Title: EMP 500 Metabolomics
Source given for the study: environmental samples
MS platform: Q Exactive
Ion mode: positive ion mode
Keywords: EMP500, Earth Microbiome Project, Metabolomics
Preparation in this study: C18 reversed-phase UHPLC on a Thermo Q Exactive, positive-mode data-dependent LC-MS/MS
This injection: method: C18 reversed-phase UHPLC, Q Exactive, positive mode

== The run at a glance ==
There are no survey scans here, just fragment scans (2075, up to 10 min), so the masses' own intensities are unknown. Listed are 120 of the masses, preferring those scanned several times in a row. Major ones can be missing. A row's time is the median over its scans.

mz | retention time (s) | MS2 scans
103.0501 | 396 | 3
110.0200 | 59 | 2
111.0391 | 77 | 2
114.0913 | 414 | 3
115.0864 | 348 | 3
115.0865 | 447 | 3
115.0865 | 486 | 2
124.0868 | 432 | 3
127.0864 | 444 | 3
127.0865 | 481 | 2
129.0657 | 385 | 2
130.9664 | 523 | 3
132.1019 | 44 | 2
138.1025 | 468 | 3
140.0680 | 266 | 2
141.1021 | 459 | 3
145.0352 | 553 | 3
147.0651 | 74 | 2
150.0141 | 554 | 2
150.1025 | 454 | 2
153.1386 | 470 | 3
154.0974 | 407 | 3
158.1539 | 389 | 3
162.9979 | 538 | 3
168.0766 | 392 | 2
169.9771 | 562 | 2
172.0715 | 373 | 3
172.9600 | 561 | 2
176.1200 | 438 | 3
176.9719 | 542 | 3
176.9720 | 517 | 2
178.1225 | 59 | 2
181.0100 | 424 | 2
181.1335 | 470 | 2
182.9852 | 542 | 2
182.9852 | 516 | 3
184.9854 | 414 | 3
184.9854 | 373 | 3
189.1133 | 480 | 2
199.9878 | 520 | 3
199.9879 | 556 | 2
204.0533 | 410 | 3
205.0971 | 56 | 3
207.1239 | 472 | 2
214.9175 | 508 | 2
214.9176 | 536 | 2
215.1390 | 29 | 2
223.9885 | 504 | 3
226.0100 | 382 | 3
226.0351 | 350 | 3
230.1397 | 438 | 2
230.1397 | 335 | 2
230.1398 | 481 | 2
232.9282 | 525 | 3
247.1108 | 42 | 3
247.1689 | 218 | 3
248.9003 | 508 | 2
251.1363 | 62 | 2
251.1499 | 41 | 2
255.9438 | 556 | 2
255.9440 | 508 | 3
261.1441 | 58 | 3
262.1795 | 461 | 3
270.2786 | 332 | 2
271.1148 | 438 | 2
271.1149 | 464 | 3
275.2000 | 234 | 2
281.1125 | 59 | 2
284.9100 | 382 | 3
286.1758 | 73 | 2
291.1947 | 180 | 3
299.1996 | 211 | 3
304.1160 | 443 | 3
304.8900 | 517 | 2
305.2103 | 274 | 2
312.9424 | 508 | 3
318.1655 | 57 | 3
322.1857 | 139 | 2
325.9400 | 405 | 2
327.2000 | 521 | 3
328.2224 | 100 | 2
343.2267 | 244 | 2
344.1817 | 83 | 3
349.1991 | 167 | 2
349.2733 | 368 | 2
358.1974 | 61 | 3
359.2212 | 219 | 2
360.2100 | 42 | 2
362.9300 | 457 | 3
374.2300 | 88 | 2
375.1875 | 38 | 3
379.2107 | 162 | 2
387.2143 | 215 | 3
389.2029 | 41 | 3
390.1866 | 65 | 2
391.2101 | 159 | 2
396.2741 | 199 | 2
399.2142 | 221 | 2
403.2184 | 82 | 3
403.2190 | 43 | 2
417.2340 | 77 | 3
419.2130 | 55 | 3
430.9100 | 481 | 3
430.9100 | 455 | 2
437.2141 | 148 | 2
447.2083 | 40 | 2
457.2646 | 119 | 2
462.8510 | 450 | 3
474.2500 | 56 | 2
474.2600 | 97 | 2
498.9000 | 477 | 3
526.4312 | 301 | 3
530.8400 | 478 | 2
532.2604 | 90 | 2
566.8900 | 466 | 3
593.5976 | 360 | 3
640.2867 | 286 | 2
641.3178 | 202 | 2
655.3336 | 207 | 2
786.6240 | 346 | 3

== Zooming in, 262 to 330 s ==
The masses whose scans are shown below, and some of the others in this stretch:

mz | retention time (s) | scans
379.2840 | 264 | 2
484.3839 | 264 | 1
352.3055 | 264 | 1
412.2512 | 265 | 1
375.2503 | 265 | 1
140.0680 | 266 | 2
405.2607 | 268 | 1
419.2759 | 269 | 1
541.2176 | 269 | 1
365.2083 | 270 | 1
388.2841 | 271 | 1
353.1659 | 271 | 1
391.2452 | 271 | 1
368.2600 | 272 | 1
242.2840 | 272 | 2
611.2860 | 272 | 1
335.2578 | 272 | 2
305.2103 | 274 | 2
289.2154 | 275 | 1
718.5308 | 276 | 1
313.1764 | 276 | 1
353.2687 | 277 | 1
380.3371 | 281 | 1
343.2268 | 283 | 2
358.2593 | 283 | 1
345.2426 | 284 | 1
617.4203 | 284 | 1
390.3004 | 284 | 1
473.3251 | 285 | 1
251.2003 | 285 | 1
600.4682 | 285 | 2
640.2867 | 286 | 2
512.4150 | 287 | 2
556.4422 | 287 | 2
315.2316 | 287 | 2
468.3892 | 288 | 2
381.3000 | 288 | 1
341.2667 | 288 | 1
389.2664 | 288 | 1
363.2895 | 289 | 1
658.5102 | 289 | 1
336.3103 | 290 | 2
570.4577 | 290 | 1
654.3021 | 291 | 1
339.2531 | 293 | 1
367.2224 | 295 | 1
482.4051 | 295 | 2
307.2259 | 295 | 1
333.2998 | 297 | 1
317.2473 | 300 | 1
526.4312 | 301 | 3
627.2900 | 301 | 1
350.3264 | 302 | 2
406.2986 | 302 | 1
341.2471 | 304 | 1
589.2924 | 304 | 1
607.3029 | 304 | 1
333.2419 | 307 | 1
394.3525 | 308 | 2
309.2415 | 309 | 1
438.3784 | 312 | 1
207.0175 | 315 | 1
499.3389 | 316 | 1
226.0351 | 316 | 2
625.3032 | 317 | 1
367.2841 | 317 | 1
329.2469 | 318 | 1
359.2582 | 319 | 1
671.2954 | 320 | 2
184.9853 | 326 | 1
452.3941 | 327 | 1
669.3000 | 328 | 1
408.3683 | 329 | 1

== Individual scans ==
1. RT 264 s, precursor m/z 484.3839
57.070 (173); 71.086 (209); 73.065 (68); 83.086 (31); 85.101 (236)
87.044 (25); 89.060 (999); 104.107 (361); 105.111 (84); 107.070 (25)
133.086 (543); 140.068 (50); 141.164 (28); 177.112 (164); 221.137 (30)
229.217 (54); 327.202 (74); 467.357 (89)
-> Composition C24H54NO8+; not identified further.
Peak assignments:
  467.357 C24H51O8+ (NH3 lost)
  327.202 C14H31O8+ (C10H23N lost)
  229.217 C14H29O2+
  177.112 C8H17O4+
  133.086 C6H13O3+
  89.060 C4H9O2+
  85.101 C6H13+
  73.065 C4H9O+
  71.086 C5H11+
  57.070 C4H9+

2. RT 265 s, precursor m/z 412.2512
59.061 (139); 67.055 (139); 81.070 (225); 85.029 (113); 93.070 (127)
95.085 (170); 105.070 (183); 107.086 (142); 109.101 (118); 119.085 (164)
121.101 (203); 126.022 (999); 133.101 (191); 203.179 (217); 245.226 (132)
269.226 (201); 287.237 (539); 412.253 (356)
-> C22H37NO4S, seen as [M+H]+: FA 20:4 amide of taurine.
Peak assignments:
  412.253 C22H38NO4S+ (precursor)
  287.237 C20H31O+ (C2H7NO3S lost)
  269.226 C20H29+
  245.226 C18H29+ (C4H9NO4S lost)
  203.179 C15H23+
  133.101 C10H13+
  126.022 C2H8NO3S+
  121.101 C9H13+
  119.085 C9H11+
  109.101 C8H13+
  107.086 C8H11+
  105.070 C8H9+
  95.085 C7H11+
  93.070 C7H9+
  85.029 C4H5O2+
  81.070 C6H9+
  67.055 C5H7+

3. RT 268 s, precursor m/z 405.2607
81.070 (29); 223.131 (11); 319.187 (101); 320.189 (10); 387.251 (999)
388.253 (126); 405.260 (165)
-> Likely formula C22H38O5 ([M+Na]+, ion C22H38NaO5+).
Peak assignments:
  405.260 C22H38NaO5+ (precursor)
  387.251 C22H36NaO4+ (H2O lost)
  319.187 C17H28NaO4+ (C5H10O lost)

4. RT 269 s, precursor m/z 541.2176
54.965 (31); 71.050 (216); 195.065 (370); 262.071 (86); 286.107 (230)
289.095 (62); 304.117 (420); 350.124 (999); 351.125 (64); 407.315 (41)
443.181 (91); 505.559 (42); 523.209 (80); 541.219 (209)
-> Candidate ion formulas, none certain: C28H33N2O9+ 0.35. Small ions: 71.050 C4H7O+.

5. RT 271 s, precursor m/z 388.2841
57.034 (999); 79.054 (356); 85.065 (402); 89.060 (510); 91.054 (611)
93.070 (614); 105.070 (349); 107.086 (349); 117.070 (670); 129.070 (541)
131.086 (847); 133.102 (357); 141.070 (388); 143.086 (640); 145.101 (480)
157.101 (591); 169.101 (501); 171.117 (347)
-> Likely formula C24H34O3 ([M+NH4]+, ion C24H38NO3+).
Peak assignments:
  171.117 C13H15+
  169.101 C13H13+
  157.101 C12H13+
  145.101 C11H13+
  143.086 C11H11+
  141.070 C11H9+
  133.102 C10H13+
  131.086 C10H11+
  129.070 C10H9+
  117.070 C9H9+
  107.086 C8H11+
  105.070 C8H9+
  93.070 C7H9+
  91.054 C7H7+
  85.065 C5H9O+
  79.054 C6H7+
  57.034 C3H5O+

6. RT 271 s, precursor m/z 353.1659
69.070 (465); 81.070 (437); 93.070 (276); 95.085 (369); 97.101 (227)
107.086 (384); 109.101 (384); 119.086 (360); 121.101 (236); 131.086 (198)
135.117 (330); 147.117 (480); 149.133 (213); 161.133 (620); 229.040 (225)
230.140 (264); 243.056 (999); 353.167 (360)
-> Candidate ion formulas, none certain: C23H26ClO+ 0.20. Small ions: 161.133 C12H17+, 149.133 C11H17+, 147.117 C11H15+, 135.117 C10H15+, 131.086 C10H11+, 121.101 C9H13+, 119.086 C9H11+, 109.101 C8H13+, 107.086 C8H11+, 97.101 C7H13+, 95.085 C7H11+, 93.070 C7H9+, 81.070 C6H9+, 69.070 C5H9+.

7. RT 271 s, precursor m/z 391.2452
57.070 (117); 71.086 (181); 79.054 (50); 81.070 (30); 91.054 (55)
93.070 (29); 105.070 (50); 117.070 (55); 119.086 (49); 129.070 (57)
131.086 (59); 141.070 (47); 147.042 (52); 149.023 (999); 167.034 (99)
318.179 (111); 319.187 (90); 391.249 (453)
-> Likely formula C21H36O5 ([M+Na]+, ion C21H36NaO5+).
Peak assignments:
  391.249 C21H36NaO5+ (precursor)
  319.187 C17H28NaO4+ (C4H8O lost)
  318.179 C17H27NaO4+•
  167.034 C8H7O4+
  149.023 C8H5O3+
  147.042 C7H8NaO2+
  141.070 C11H9+
  131.086 C10H11+
  129.070 C10H9+
  119.086 C9H11+
  117.070 C9H9+
  105.070 C8H9+
  91.054 C7H7+
  79.054 C6H7+
  71.086 C5H11+
  57.070 C4H9+

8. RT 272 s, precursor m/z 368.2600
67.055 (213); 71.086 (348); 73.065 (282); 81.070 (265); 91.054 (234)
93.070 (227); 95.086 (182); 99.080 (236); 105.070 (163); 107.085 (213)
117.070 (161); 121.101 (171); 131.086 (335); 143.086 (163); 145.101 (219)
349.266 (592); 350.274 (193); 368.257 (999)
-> Tentative composition C24H34NO2+. This scan alone may not settle the call.
Peak assignments:
  368.257 C24H34NO2+ (precursor)
  145.101 C11H13+
  143.086 C11H11+
  131.086 C10H11+
  121.101 C9H13+
  117.070 C9H9+
  107.085 C8H11+
  105.070 C8H9+
  99.080 C6H11O+
  95.086 C7H11+
  93.070 C7H9+
  91.054 C7H7+
  81.070 C6H9+
  73.065 C4H9O+
  71.086 C5H11+
  67.055 C5H7+

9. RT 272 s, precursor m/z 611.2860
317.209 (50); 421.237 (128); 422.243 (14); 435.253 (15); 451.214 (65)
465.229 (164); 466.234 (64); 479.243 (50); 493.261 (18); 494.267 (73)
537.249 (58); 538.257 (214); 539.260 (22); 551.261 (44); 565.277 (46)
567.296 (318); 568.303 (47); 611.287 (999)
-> Likely formula C35H38N4O6 ([M+H]+, ion C35H39N4O6+).
Chance of each structure for C35H38N4O6 [M+H]+:
  0.06 CCC1=C(C)C2=NC1=CC1=NC(=C(CC(=O)OC)C3=NC(=CC4=NC(=C2)C(CC)=C4C)C(C)C3CCC(=O)O)C(C(=O)O)=C1C (in silico)
  0.06 CCC1c2cc3[nH]c4c(c3C)C(=O)C(C(=O)O)c4c3nc(cc4[nH]c(cc(n2)C1C)c(C(C)=O)c4C)C(C)C3CCC(=O)OC
  0.88 not listed
Peak assignments:
  611.287 C35H39N4O6+ (precursor)
  567.296 C34H39N4O4+ (CO2 lost)
  538.257 C34H36NO5+ (CH3N3O lost)
  537.249 C32H33N4O4+ (C3H6O2 lost)
  493.261 C31H33N4O2+ (C4H6O4 lost)
  465.229 C29H29N4O2+ (C6H10O4 lost)
  422.243 C25H32N3O3+ (C10H7NO3 lost)
  317.209 C18H27N3O2+•

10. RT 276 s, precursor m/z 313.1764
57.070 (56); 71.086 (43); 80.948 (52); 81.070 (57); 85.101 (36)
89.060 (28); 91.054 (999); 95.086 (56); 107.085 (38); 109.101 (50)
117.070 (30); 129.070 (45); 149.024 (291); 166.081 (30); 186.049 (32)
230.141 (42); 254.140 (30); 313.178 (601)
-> Composition C18H26NaO3+; not identified further. This ion alone may not settle the call.
Peak assignments:
  313.178 C18H26NaO3+ (precursor)
  149.024 C8H5O3+ (C10H21Na lost)
  129.070 C10H9+ (C8H17NaO3 lost)
  109.101 C8H13+
  95.086 C7H11+
  91.054 C7H7+
  81.070 C6H9+
  71.086 C5H11+
  57.070 C4H9+

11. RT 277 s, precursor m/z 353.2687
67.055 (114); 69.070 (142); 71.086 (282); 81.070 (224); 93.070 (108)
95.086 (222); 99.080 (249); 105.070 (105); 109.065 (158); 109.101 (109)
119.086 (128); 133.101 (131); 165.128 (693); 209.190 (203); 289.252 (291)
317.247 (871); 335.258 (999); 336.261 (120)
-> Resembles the [M+H-H2O]+ spectrum of FA 18:2;O3 (m/z 311.2217); the precursor differs by +C3H6. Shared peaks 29, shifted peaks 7. That gives C21H37O4+. The formula is firmer than the structure.
Peak assignments:
  335.258 C21H35O3+ (H2O lost)
  317.247 C21H33O2+ (2 H2O lost)
  165.128 C11H17O+ (C10H20O3 lost)
  133.101 C10H13+
  119.086 C9H11+
  109.101 C8H13+
  109.065 C7H9O+
  105.070 C8H9+
  95.086 C7H11+
  93.070 C7H9+
  81.070 C6H9+
  69.070 C5H9+
  67.055 C5H7+

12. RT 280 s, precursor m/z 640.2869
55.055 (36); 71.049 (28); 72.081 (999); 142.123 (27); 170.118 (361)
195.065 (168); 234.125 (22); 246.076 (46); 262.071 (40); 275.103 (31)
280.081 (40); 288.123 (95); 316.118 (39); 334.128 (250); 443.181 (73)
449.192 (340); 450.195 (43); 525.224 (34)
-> Tentative composition C34H38N7O6+.
Peak assignments:
  449.192 C23H25N6O4+ (C11H13NO2 lost)
  443.181 C24H23N6O3+ (C10H15NO3 lost)
  288.123 C16H18NO4+
  280.081 C13H14NO6+
  246.076 C13H12NO4+
  195.065 C10H11O4+
  170.118 C9H16NO2+
  72.081 C4H10N+

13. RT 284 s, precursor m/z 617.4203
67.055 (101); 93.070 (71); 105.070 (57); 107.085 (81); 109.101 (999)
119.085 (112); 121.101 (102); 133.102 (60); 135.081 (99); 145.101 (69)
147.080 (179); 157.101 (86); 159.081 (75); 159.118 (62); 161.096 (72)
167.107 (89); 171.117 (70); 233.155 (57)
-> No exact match. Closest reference: Fucoxanthin, CC(=O)OC1CC(C)(C)C(=C=CC(C)=CC=CC(C)=CC=CC=C(C)C=CC=C(C)C(=O)CC23OC2(C)CC(O)CC3(C)C)C(C)(O)C1 ([M+H]+ 659.4306), shifted by -42.0106 (-C2H2O). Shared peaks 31, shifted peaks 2. Ion C40H57O5+, neutral C40H56O5. Likely change: an acetyl group removed. The scaffold is a hypothesis.
Peak assignments:
  171.117 C13H15+
  161.096 C11H13O+
  159.118 C12H15+
  159.081 C11H11O+
  157.101 C12H13+
  147.080 C10H11O+
  145.101 C11H13+
  135.081 C9H11O+
  133.102 C10H13+
  121.101 C9H13+
  119.085 C9H11+
  109.101 C8H13+
  107.085 C8H11+
  105.070 C8H9+
  93.070 C7H9+
  67.055 C5H7+

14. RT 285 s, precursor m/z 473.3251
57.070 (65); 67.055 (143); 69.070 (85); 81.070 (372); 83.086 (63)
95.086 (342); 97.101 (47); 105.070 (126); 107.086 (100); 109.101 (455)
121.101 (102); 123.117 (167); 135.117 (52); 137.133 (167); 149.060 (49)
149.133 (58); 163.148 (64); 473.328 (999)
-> Composition C29H45O5+; not identified further.
Peak assignments:
  473.328 C29H45O5+ (precursor)
  163.148 C12H19+
  149.133 C11H17+
  149.060 C9H9O2+
  137.133 C10H17+
  135.117 C10H15+
  123.117 C9H15+
  121.101 C9H13+
  109.101 C8H13+
  107.086 C8H11+
  105.070 C8H9+
  97.101 C7H13+
  95.086 C7H11+
  83.086 C6H11+
  81.070 C6H9+
  69.070 C5H9+
  67.055 C5H7+
  57.070 C4H9+

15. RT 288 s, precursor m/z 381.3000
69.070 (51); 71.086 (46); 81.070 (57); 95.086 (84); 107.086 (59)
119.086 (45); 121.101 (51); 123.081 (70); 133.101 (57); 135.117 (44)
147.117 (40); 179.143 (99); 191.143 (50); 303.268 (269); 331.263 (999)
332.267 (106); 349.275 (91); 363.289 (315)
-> Composition C23H41O4+; not identified further.
Peak assignments:
  363.289 C23H39O3+ (H2O lost)
  349.275 C22H37O3+ (CH4O lost)
  331.263 C22H35O2+
  303.268 C21H35O+ (C2H6O3 lost)
  191.143 C13H19O+ (C10H22O3 lost)
  179.143 C12H19O+
  147.117 C11H15+
  135.117 C10H15+
  133.101 C10H13+
  123.081 C8H11O+
  121.101 C9H13+
  119.086 C9H11+
  107.086 C8H11+
  95.086 C7H11+
  81.070 C6H9+
  71.086 C5H11+
  69.070 C5H9+

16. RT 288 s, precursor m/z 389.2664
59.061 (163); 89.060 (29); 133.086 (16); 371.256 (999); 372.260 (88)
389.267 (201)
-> Likely formula C22H38O4 ([M+Na]+, ion C22H38NaO4+).
Peak assignments:
  389.267 C22H38NaO4+ (precursor)
  371.256 C22H36NaO3+ (H2O lost)

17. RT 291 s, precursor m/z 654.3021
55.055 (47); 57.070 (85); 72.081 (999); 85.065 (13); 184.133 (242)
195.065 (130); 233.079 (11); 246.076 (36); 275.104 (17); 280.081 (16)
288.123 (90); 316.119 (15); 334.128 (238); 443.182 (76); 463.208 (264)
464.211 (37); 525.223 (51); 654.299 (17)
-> Candidate ion formulas, none certain: C32H49NO11P+ 0.46. Small ions: 72.081 C4H10N+, 57.070 C4H9+.

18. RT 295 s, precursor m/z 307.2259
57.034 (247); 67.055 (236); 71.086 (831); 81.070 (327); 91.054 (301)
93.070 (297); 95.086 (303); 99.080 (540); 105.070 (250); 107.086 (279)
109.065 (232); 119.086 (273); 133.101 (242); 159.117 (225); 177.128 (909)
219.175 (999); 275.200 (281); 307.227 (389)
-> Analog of FA 18:3;O; mass difference +12.0000, +C. 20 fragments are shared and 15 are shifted. Likely C19H30O3, observed as [M+H]+. The scaffold is a hypothesis.
Peak assignments:
  307.227 C19H31O3+ (precursor)
  177.128 C12H17O+ (C7H14O2 lost)
  159.117 C12H15+ (C7H16O3 lost)
  133.101 C10H13+ (C9H18O3 lost)
  119.086 C9H11+ (C10H20O3 lost)
  109.065 C7H9O+ (C12H22O2 lost)
  107.086 C8H11+
  105.070 C8H9+
  99.080 C6H11O+
  95.086 C7H11+
  93.070 C7H9+
  91.054 C7H7+
  81.070 C6H9+
  71.086 C5H11+
  67.055 C5H7+
  57.034 C3H5O+

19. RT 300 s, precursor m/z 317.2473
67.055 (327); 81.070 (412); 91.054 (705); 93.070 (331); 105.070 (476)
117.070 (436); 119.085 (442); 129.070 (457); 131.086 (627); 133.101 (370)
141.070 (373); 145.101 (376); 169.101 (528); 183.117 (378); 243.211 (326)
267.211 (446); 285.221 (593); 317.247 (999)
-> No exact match. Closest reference: FA 20:4;O ([M+H-H2O]+ 303.2319), shifted by +14.0157 (+CH2). (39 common, 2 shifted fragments) That gives C21H33O2+. Likely change: one more CH2 (methylated form or homolog).
Peak assignments:
  317.247 C21H33O2+ (precursor)
  285.221 C20H29O+ (CH4O lost)
  267.211 C20H27+
  243.211 C18H27+ (C3H6O2 lost)
  169.101 C13H13+
  145.101 C11H13+ (C10H20O2 lost)
  141.070 C11H9+
  133.101 C10H13+ (C11H20O2 lost)
  131.086 C10H11+ (C11H22O2 lost)
  129.070 C10H9+ (C11H24O2 lost)
  119.085 C9H11+ (C12H22O2 lost)
  117.070 C9H9+
  105.070 C8H9+
  93.070 C7H9+
  91.054 C7H7+
  81.070 C6H9+
  67.055 C5H7+

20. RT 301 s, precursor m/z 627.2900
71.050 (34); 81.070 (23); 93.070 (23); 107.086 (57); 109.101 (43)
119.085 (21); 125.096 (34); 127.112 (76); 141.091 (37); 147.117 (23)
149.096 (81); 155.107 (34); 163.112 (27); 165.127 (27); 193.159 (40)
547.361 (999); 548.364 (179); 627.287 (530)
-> Small ions: 149.096 C10H13O+, 107.086 C8H11+.

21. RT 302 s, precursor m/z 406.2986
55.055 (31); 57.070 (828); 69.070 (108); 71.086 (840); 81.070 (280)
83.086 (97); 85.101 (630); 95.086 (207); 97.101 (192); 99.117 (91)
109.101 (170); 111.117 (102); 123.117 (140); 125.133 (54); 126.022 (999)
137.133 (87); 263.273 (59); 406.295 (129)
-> Likely formula C21H43NO4S ([M+H]+, ion C21H44NO4S+).
Peak assignments:
  406.295 C21H44NO4S+ (precursor)
  263.273 C19H35+
  137.133 C10H17+
  126.022 C2H8NO3S+
  125.133 C9H17+
  123.117 C9H15+
  111.117 C8H15+
  109.101 C8H13+
  99.117 C7H15+
  97.101 C7H13+
  95.086 C7H11+
  85.101 C6H13+
  83.086 C6H11+
  81.070 C6H9+
  71.086 C5H11+
  69.070 C5H9+
  57.070 C4H9+

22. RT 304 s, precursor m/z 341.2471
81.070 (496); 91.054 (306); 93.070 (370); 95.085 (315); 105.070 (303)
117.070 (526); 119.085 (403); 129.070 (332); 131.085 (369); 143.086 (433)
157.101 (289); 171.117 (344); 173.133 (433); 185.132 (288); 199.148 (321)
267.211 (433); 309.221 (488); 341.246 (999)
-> Composition C23H33O2+; not identified further.
Peak assignments:
  341.246 C23H33O2+ (precursor)
  309.221 C22H29O+ (CH4O lost)
  267.211 C20H27+ (C3H6O2 lost)
  199.148 C15H19+ (C8H14O2 lost)
  185.132 C14H17+ (C9H16O2 lost)
  173.133 C13H17+ (C10H16O2 lost)
  171.117 C13H15+ (C10H18O2 lost)
  157.101 C12H13+ (C11H20O2 lost)
  143.086 C11H11+ (C12H22O2 lost)
  131.085 C10H11+
  129.070 C10H9+
  119.085 C9H11+
  117.070 C9H9+
  105.070 C8H9+
  95.085 C7H11+
  93.070 C7H9+
  91.054 C7H7+
  81.070 C6H9+

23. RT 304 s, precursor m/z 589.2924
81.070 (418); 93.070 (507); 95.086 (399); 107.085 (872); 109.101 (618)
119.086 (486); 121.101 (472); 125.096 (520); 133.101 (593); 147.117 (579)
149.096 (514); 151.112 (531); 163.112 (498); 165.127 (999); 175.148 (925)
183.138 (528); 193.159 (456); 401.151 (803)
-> Candidate ion formulas, none certain: C32H46O8P+ 0.51. If C32H46O8P+: fragments: 401.151 C22H26O5P+, 193.159 C13H21O+, 183.138 C11H19O2+, 175.148 C13H19+, 165.127 C11H17O+, 163.112 C11H15O+, 151.112 C10H15O+, 149.096 C10H13O+, 147.117 C11H15+, 133.101 C10H13+, 125.096 C8H13O+, 121.101 C9H13+, 119.086 C9H11+, 109.101 C8H13+, 107.085 C8H11+, 95.086 C7H11+, 93.070 C7H9+, 81.070 C6H9+.

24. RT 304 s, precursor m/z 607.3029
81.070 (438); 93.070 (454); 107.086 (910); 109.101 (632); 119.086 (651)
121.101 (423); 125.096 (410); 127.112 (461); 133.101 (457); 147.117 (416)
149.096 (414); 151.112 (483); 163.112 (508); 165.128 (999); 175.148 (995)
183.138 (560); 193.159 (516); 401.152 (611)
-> Candidate ion formulas, none certain: C39H43O6+ 0.21. Small ions: 165.128 C11H17O+, 149.096 C10H13O+, 147.117 C11H15+, 133.101 C10H13+, 121.101 C9H13+, 119.086 C9H11+, 109.101 C8H13+, 107.086 C8H11+, 93.070 C7H9+, 81.070 C6H9+.

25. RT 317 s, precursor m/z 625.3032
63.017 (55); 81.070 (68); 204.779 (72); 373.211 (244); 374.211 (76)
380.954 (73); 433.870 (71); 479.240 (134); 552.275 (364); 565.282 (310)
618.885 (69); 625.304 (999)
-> Likely formula C36H40N4O6 ([M+H]+, ion C36H41N4O6+). This scan alone may not settle the call.
Chance of each structure for C36H40N4O6 [M+H]+:
  0.08 COC(=O)CCC1=C(C)c2cc3[nH]c(cc3C)cc3[nH]c(cc4nc(cc1n2)C(CCC(=O)OC)=C4C)c(CCC(=O)OC)c3C
  0.03 COC(=O)CCC1=C(C)c2cc3[nH]c(cc4[nH]c(cc5nc(cc1n2)C(CCC(=O)OC)=C5C)c(=C(C)O)c4C)c(=C(C)O)c3C
  0.89 not listed
Peak assignments:
  625.304 C36H41N4O6+ (precursor)
  565.282 C34H37N4O4+ (C2H4O2 lost)
  552.275 C35H38NO5+ (CH3N3O lost)
  479.240 C27H33N3O5+•
  374.211 C25H28NO2+
  373.211 C21H29N2O4+
  81.070 C6H9+

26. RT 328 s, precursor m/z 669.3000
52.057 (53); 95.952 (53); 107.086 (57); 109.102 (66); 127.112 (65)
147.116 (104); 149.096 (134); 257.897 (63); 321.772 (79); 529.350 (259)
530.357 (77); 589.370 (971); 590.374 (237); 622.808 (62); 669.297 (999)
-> Small ions: 149.096 C10H13O+, 147.116 C11H15+, 109.102 C8H13+, 107.086 C8H11+.

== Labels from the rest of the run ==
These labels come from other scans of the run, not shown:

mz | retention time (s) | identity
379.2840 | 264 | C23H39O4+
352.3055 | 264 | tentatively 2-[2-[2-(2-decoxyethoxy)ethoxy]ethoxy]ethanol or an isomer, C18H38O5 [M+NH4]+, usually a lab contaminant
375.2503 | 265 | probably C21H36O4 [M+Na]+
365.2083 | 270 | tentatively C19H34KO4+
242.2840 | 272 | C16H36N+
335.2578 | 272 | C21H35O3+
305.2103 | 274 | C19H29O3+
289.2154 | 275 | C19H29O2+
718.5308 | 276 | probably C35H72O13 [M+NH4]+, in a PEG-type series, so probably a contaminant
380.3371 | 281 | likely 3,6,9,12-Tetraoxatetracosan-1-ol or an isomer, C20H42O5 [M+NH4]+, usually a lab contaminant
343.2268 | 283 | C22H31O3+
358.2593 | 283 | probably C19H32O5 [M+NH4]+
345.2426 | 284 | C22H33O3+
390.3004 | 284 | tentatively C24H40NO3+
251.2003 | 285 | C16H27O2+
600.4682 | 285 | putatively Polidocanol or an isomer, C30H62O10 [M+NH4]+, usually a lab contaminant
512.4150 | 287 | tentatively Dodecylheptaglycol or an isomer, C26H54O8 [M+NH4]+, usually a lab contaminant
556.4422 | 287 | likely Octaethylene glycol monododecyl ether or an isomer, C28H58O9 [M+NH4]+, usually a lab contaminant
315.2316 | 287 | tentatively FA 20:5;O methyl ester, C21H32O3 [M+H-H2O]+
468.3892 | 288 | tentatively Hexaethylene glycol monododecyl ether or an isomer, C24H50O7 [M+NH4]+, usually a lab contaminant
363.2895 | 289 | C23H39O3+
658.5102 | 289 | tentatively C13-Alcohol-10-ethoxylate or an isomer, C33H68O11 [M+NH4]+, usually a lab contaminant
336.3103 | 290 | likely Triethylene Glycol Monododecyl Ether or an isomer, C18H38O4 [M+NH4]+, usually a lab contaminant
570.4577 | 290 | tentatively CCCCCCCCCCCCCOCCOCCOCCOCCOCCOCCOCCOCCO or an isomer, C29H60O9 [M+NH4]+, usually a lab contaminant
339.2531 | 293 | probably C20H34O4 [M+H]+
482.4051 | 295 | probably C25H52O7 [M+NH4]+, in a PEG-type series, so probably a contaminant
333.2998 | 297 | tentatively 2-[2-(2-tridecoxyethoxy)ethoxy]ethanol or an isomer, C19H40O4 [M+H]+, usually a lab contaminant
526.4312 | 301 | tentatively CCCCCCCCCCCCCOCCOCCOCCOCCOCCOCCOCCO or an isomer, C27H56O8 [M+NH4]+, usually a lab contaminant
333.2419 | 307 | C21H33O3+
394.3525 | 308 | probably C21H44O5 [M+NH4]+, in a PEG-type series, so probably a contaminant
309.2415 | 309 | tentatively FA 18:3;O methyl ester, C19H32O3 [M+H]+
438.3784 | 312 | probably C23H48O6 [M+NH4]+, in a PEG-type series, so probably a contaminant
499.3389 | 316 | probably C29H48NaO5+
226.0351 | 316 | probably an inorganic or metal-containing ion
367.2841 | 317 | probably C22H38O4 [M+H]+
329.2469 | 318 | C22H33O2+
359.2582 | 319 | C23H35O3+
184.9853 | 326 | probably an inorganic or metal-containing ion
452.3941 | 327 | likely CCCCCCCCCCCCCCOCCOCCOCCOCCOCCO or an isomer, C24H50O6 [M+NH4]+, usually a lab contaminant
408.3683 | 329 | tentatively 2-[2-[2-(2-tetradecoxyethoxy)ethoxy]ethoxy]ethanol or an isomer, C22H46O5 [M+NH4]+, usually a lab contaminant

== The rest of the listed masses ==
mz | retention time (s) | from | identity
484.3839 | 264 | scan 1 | C24H54NO8+
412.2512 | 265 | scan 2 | putatively FA 20:4 amide of taurine, C22H37NO4S [M+H]+
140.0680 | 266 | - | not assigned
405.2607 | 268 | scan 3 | probably C22H38O5 [M+Na]+
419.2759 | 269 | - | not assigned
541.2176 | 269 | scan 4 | not assigned
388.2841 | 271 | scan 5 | probably C24H34O3 [M+NH4]+
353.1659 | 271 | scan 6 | not assigned
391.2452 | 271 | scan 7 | probably C21H36O5 [M+Na]+
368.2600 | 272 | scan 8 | tentatively C24H34NO2+
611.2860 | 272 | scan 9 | probably C35H38N4O6 [M+H]+
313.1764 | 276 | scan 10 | probably C18H26NaO3+
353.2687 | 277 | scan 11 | C21H37O4+
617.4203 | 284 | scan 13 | probably C40H56O5 [M+H]+
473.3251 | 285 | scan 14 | C29H45O5+
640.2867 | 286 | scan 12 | tentatively C34H38N7O6+
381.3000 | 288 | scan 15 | C23H41O4+
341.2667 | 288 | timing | probably [M+Na]+ of the molecule that gives 336.3103 (likely Triethylene Glycol Monododecyl Ether or an isomer), usually a lab contaminant
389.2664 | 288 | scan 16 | probably C22H38O4 [M+Na]+
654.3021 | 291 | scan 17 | not assigned
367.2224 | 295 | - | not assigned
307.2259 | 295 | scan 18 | probably C19H30O3 [M+H]+
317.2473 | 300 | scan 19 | C21H33O2+
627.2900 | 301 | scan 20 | not assigned
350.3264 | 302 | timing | probably [M+NH4]+ of the molecule that gives 333.2998 (tentatively 2-[2-(2-tridecoxyethoxy)ethoxy]ethanol or an isomer), usually a lab contaminant
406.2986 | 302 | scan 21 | probably C21H43NO4S [M+H]+
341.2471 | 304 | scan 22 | C23H33O2+
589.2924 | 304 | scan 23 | not assigned
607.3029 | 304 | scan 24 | not assigned
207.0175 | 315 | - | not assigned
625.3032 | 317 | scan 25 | probably C36H40N4O6 [M+H]+
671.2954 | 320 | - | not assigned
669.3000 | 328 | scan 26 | not assigned

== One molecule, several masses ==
- At 290 s, 2 masses probably come from one molecule, likely Triethylene Glycol Monododecyl Ether or an isomer (C18H38O4), usually a lab contaminant: 336.3103 [M+NH4]+ and 341.2667 [M+Na]+.
- At 297 s, 2 masses probably come from one molecule, tentatively 2-[2-(2-tridecoxyethoxy)ethoxy]ethanol or an isomer (C19H40O4), usually a lab contaminant: 333.2998 [M+H]+ and 350.3264 [M+NH4]+.